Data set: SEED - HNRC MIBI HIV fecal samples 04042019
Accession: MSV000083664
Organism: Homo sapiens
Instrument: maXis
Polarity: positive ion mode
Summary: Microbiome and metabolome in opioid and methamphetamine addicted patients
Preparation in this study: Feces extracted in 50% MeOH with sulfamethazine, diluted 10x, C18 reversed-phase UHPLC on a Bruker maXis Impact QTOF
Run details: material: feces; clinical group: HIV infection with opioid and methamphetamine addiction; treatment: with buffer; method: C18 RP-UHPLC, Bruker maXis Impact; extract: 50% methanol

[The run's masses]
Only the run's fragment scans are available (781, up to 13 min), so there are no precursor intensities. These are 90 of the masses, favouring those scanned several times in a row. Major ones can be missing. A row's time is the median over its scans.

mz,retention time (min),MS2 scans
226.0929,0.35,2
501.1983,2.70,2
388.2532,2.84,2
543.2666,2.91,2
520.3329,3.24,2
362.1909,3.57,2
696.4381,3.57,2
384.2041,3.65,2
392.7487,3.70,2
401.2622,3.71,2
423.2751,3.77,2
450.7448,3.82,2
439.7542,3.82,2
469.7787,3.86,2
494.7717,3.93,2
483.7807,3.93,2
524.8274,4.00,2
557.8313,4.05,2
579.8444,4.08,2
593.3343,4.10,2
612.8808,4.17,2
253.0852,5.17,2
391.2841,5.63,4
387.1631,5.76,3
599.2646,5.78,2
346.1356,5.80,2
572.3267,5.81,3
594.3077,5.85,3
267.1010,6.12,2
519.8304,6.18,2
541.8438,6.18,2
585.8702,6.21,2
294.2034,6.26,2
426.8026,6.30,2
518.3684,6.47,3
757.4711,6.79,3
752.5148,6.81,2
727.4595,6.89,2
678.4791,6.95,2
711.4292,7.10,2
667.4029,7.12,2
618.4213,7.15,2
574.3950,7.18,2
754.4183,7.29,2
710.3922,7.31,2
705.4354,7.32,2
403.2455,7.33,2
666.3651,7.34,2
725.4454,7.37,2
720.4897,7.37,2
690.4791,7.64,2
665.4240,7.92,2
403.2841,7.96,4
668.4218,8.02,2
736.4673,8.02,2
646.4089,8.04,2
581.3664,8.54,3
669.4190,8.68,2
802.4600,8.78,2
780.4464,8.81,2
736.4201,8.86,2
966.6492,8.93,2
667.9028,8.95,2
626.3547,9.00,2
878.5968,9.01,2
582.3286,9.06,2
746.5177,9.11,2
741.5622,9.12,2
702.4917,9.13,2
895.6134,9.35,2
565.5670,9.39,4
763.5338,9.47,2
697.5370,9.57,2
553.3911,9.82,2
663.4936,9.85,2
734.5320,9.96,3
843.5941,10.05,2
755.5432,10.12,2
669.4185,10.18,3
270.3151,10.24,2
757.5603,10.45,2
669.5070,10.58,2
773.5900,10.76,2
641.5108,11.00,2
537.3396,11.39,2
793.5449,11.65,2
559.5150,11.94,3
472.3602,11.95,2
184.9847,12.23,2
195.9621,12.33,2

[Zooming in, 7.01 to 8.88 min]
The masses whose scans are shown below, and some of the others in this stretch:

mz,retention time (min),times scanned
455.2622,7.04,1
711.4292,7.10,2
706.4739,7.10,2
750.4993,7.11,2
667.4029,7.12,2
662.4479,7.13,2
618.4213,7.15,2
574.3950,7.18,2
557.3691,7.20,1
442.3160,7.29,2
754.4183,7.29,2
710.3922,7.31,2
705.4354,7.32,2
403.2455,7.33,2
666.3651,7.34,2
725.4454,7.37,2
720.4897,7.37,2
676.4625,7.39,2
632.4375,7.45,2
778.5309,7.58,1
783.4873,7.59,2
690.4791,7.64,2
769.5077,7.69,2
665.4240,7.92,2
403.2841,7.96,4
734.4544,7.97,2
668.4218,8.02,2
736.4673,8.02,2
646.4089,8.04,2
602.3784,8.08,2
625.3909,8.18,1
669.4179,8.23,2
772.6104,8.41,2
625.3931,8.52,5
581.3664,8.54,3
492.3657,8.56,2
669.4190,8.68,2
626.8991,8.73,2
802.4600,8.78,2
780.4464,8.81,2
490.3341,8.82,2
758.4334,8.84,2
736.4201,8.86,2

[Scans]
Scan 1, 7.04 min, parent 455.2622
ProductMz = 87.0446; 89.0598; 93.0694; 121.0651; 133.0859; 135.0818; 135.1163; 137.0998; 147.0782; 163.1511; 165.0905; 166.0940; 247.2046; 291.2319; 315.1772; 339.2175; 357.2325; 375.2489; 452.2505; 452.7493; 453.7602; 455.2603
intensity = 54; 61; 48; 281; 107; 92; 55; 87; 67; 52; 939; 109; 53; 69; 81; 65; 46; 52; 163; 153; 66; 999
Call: Low-mass fragments fit 135.1163 C10H15+, 133.0859 C6H13O3+, 121.0651 C8H9O+, 93.0694 C7H9+, 89.0598 C4H9O2+. No formula scored well. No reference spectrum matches.

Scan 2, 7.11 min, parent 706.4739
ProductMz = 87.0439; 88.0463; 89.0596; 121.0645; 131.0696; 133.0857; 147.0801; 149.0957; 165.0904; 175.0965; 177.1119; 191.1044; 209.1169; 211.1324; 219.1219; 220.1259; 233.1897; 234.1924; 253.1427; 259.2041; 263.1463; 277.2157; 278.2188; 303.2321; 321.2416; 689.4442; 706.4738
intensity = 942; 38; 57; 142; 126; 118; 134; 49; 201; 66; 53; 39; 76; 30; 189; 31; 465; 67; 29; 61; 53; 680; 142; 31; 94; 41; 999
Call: C36H68NO12+; most likely C36H64O12 as [M+NH4]+. No structure assigned.
Peaks:
- 87.0439: C4H7O2+
- 89.0596: C4H9O2+
- 121.0645: C8H9O+
- 131.0696: C6H11O3+
- 133.0857: C6H13O3+
- 147.0801: C10H11O+
- 149.0957: C10H13O+
- 165.0904: C10H13O2+
- 175.0965: C8H15O4+
- 177.1119: C8H17O4+
- 209.1169: C12H17O3+
- 219.1219: C10H19O5+
- 233.1897: C16H25O+
- 259.2041: C18H27O+
- 277.2157: C18H29O2+
- 321.2416: C20H33O3+
- 689.4442: C36H65O12+ loss of NH3
- 706.4738: C36H68NO12+ precursor
Candidates for C36H64O12 [M+NH4]+, with the chance of each:
- CCCCCCCCc1ccc(OCCOCCOCCOCCOCCOCCOCCOCCOCCOCCOC(C)=O)cc1 (0.20)
- CC(=O)OCCOCCOCCOCCOCCOCCOCCOCCOCCOCCOc1ccc(C(C)(C)CC(C)(C)C)cc1 (in silico) (0.13)
- not listed (0.67)

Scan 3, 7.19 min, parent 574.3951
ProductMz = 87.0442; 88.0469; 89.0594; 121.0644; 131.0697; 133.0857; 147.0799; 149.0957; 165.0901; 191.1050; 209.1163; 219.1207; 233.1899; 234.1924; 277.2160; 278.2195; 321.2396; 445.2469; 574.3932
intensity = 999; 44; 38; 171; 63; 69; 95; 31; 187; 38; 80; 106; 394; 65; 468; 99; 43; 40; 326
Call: C30H56NO9+; most likely C30H52O9 as [M+NH4]+. No structure assigned.
Peaks:
- 87.0442: C4H7O2+
- 121.0644: C8H9O+
- 131.0697: C6H11O3+
- 133.0857: C6H13O3+
- 147.0799: C10H11O+
- 165.0901: C10H13O2+
- 209.1163: C12H17O3+
- 233.1899: C16H25O+
- 277.2160: C18H29O2+
- 574.3932: C30H56NO9+ precursor
Candidates for C30H52O9 [M+NH4]+, with the chance of each:
- CC(=O)OCCOCCOCCOCCOCCOCCOCCOc1ccc(C(C)(C)CC(C)(C)C)cc1 (in silico) (0.18)
- CCCCCCCCc1ccc(OCCOCCOCCOCCOCCOCCOCCOC(C)=O)cc1 (0.17)
- CCCCCCCCc1ccc(OCCOCCOCCOCCOCCOCCOCCOCC=O)cc1 (0.04)
- not listed (0.61)

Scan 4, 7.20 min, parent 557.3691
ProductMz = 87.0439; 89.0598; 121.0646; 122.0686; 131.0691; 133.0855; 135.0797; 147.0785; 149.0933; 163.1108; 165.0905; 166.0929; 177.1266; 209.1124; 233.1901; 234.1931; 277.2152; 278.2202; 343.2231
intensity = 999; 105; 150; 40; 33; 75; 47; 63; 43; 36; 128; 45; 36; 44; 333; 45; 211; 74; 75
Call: Comes out with scan 3, and together they fit one molecule, C30H52O9, as [M+NH4]+ there and [M+H]+ here. [M+H]+ of C30H52O9; best candidate, uncertain: CCCCCCCCc1ccc(OCCOCCOCCOCCOCCOCCOCCOC(C)=O)cc1. Likely class: Phenol ethers.
Peaks:
- 87.0439: C4H7O2+
- 89.0598: C4H9O2+
- 121.0646: C8H9O+
- 133.0855: C6H13O3+
- 135.0797: C9H11O+
- 165.0905: C10H13O2+
- 233.1901: C16H25O+
- 277.2152: C18H29O2+
Candidates for C30H52O9 [M+H]+, with the chance of each:
- CCCCCCCCc1ccc(OCCOCCOCCOCCOCCOCCOCCOC(C)=O)cc1 (0.61)
- not listed (0.39)

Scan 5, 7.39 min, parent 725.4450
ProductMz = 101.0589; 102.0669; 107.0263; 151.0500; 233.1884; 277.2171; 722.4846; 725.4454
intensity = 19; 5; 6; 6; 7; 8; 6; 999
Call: C37H66NaO12+; most likely C37H66O12 as [M+Na]+. No structure assigned. This ion alone may not settle the call.
Peaks:
- 101.0589: C5H9O2+
- 233.1884: C16H25O+
- 725.4454: C37H66NaO12+ precursor

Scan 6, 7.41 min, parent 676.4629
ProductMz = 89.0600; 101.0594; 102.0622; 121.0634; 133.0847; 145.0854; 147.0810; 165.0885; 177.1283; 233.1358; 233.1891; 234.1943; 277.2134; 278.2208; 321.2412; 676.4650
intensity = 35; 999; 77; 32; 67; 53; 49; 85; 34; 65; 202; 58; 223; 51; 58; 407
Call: Low-mass fragments fit 145.0854 C7H13O3+, 101.0594 C5H9O2+. No formula scored well. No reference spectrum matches.

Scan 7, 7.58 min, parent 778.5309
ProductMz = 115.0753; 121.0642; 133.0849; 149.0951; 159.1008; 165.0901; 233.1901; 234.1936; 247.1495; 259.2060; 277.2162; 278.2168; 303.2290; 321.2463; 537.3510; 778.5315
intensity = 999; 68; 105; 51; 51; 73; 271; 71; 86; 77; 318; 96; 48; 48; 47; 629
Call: C40H76NO13+; most likely C40H72O13 as [M+NH4]+. No structure assigned.
Peaks:
- 115.0753: C6H11O2+
- 121.0642: C8H9O+
- 133.0849: C6H13O3+
- 149.0951: C10H13O+
- 159.1008: C8H15O3+
- 165.0901: C10H13O2+
- 233.1901: C16H25O+
- 259.2060: C18H27O+
- 277.2162: C18H29O2+
- 778.5315: C40H76NO13+ precursor
Candidates for C40H72O13 [M+NH4]+, with the chance of each:
- CCCCCCCCc1ccc(OCCOCCOCCOCCOCCOCCOCCOCCOCCOCCOCCOC(=O)CCC)cc1 (0.48)
- CCCC(=O)OCCOCCOCCOCCOCCOCCOCCOCCOCCOCCOCCOc1ccc(C(C)(C)CC(C)(C)C)cc1 (in silico) (0.05)
- not listed (0.47)

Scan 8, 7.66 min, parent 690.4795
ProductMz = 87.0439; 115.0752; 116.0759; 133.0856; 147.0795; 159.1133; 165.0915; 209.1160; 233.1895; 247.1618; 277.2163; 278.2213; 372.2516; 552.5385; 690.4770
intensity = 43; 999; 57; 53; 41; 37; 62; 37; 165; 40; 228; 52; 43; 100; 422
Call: [M+NH4]+ of C36H64O11; best candidate, uncertain: CCCCCCCCc1ccc(OCCOCCOCCOCCOCCOCCOCCOCCOCCOC(=O)CCC)cc1.
Peaks:
- 87.0439: C4H7O2+
- 115.0752: C6H11O2+
- 133.0856: C6H13O3+
- 147.0795: C10H11O+
- 165.0915: C10H13O2+
- 233.1895: C16H25O+
- 277.2163: C18H29O2+
- 372.2516: C23H34NO3+
- 690.4770: C36H68NO11+ precursor
Candidates, with the chance of each:
- CCCCCCCCc1ccc(OCCOCCOCCOCCOCCOCCOCCOCCOCCOC(=O)CCC)cc1 as [M+NH4]+ (0.60)
- C=COCCOCCOCCOCCOCCOCCOCCOCCOCCOCCOc1ccc(CCCCCCCC)cc1 as [M+NH4]+ (0.06)
- CCCCCCCCc1ccc(OCCOCCOCCOCCOCCOCCOCCOCCOCCOCCOCCN)cc1 as [M+H]+ (0.05)
- not listed (0.29)

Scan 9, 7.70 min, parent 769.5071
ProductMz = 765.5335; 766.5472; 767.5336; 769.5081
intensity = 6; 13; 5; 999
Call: Best ion formula, uncertain: C40H74NaO12+. This ion alone may not settle the call.

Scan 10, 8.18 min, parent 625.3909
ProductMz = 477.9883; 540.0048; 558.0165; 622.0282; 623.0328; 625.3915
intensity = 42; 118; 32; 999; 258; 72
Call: Best ion formula, uncertain: C32H58NaO10+. This ion alone may not settle the call. Some main peaks are unassigned, so the spectrum may be mixed.

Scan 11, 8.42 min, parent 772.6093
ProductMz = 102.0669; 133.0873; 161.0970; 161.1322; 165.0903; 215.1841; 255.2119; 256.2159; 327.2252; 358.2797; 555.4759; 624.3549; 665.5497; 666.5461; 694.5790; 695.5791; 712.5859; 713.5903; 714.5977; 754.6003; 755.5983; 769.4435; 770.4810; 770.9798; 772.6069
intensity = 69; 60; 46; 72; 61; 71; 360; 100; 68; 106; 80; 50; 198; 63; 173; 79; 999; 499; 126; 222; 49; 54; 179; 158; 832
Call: Losses from the precursor: C2H4O2 to 712.5859. Low-mass fragments fit 161.1322 C12H17+. No formula scored well. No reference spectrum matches.

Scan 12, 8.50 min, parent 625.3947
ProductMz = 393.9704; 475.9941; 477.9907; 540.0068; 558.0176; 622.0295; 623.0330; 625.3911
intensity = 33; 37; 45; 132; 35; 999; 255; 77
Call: Best ion formula, uncertain: C34H57O10+. The call may need more than this one scan. Some main peaks are unassigned, so the spectrum may be mixed.

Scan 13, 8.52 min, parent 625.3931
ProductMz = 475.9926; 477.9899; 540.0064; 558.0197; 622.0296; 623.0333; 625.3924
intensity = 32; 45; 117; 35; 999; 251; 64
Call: Best ion formula, uncertain: C34H57O10+. The call may need more than this one scan. Some main peaks are unassigned, so the spectrum may be mixed.

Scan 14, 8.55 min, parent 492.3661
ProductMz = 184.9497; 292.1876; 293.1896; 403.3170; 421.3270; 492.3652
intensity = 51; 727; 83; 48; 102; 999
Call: C27H51NNaO5+; most likely C27H51NO5 as [M+Na]+. No structure assigned.
Peaks:
- 292.1876: C15H27NNaO3+
- 403.3170: C24H44NaO3+ loss of C3H7NO2
- 421.3270: C24H46NaO4+ loss of C3H5NO
- 492.3652: C27H51NNaO5+ precursor

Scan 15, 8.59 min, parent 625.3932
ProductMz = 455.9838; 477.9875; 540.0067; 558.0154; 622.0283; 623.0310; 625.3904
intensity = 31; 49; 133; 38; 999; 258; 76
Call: Best ion formula, uncertain: C34H57O10+. The call may need more than this one scan. Some main peaks are unassigned, so the spectrum may be mixed.

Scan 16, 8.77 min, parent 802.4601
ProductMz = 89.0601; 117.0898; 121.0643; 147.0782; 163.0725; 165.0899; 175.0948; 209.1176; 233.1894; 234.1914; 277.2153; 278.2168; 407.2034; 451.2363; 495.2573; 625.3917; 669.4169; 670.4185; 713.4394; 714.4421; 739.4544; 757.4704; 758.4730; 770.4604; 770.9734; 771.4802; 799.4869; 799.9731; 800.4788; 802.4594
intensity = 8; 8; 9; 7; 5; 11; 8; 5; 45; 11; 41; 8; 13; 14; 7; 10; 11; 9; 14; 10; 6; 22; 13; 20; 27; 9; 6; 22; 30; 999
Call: Losses from the precursor: C5H8O4 to 670.4185. Low-mass fragments fit 121.0643 C8H9O+, 89.0601 C4H9O2+. No formula scored well. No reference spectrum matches.

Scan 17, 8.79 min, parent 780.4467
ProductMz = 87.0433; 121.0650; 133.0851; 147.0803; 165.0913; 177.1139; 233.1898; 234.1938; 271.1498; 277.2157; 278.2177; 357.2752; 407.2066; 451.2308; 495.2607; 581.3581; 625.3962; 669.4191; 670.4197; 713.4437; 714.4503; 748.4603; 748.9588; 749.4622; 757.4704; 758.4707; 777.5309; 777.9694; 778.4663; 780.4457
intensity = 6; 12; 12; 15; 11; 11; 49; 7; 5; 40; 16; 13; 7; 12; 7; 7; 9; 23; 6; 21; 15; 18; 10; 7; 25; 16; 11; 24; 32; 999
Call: Low-mass fragments fit 121.0650 C8H9O+, 87.0433 C4H7O2+. No formula scored well. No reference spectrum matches.

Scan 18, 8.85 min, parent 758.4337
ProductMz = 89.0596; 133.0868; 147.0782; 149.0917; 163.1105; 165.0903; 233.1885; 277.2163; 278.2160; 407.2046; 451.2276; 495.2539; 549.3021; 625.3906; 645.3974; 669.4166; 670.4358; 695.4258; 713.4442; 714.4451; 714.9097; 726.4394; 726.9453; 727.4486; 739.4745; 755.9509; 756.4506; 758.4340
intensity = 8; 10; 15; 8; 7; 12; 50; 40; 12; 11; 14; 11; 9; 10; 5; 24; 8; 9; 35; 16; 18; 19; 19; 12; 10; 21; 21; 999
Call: Low-mass fragments fit 149.0917 C5H13N2O3+, 89.0596 C4H9O2+. No formula scored well. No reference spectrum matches.

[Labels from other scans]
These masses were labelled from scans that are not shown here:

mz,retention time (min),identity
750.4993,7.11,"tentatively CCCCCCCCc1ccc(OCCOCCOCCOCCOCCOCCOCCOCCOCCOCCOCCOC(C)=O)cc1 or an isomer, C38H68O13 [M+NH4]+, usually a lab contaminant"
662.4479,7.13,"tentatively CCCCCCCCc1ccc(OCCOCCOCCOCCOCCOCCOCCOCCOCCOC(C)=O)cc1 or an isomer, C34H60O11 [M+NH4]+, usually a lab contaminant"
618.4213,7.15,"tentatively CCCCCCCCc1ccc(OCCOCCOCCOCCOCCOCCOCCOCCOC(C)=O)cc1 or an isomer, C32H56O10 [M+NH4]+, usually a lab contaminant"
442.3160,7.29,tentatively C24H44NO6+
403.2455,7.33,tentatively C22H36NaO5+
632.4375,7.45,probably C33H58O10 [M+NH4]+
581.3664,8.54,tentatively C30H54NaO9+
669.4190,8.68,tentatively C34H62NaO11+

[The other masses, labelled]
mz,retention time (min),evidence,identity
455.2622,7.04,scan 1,unknown
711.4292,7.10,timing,"probably [M+Na]+ of the molecule that gives 706.4739 (C36H64O12), in a PEG-type series, so probably a contaminant"
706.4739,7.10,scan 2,"probably C36H64O12 [M+NH4]+, in a PEG-type series, so probably a contaminant"
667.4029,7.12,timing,"probably [M+Na]+ of the molecule that gives 662.4479 (C34H60O11), usually a lab contaminant"
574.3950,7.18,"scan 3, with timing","probably [M+NH4]+ of the molecule that gives 557.3691 (C30H52O9), usually a lab contaminant"
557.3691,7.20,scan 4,"tentatively CCCCCCCCc1ccc(OCCOCCOCCOCCOCCOCCOCCOC(C)=O)cc1, C30H52O9 [M+H]+, usually a lab contaminant"
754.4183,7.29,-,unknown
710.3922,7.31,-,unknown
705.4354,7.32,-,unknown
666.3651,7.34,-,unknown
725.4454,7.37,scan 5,probably C37H66O12 [M+Na]+
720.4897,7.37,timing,probably [M+NH4]+ of the molecule that gives 725.4454 (C37H66O12)
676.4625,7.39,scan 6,unknown
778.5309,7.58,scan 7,probably C40H72O13 [M+NH4]+
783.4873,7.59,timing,probably [M+Na]+ of the molecule that gives 778.5309 (C40H72O13)
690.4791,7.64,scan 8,"tentatively CCCCCCCCc1ccc(OCCOCCOCCOCCOCCOCCOCCOCCOCCOC(=O)CCC)cc1, C36H64O11 [M+NH4]+, usually a lab contaminant"
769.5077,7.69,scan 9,tentatively C40H74NaO12+
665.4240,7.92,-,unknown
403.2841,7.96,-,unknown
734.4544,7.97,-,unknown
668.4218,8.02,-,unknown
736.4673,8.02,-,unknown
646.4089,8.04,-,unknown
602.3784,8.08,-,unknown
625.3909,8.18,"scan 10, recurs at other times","tentatively C32H58NaO10+ (the spectrum may be mixed) (perhaps background, or a peak's tail)"
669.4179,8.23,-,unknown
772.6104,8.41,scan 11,unknown
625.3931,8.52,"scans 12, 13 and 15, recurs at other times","tentatively C34H57O10+ (the spectrum may be mixed) (perhaps background, or a peak's tail)"
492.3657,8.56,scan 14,probably C27H51NO5 [M+Na]+
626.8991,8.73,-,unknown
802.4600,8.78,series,"likely a PEG-type polymer or detergent, in a series 44.026 Da apart in neutral mass"
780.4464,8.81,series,"likely a PEG-type polymer or detergent, in a series 44.026 Da apart in neutral mass"
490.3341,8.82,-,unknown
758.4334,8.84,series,"likely a PEG-type polymer or detergent, in a series 44.026 Da apart in neutral mass"
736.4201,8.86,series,"likely a PEG-type polymer or detergent, in a series 44.026 Da apart in neutral mass"

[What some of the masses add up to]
- At 7.10 min, 2 masses probably come from one molecule, C36H64O12, in a PEG-type series, so probably a contaminant: 706.4739 [M+NH4]+ and 711.4292 [M+Na]+.
- At 7.13 min, 2 masses probably come from one molecule, tentatively CCCCCCCCc1ccc(OCCOCCOCCOCCOCCOCCOCCOCCOCCOC(C)=O)cc1 or an isomer (C34H60O11), usually a lab contaminant: 662.4479 [M+NH4]+ and 667.4029 [M+Na]+.
- At 7.20 min, 2 masses probably come from one molecule, tentatively CCCCCCCCc1ccc(OCCOCCOCCOCCOCCOCCOCCOC(C)=O)cc1 (C30H52O9), usually a lab contaminant: 557.3691 [M+H]+ and 574.3950 [M+NH4]+.
- At 7.37 min, 2 masses probably come from one molecule, C37H66O12: 725.4454 [M+Na]+ and 720.4897 [M+NH4]+.
- At 7.58 min, 2 masses probably come from one molecule, C40H72O13: 778.5309 [M+NH4]+ and 783.4873 [M+Na]+.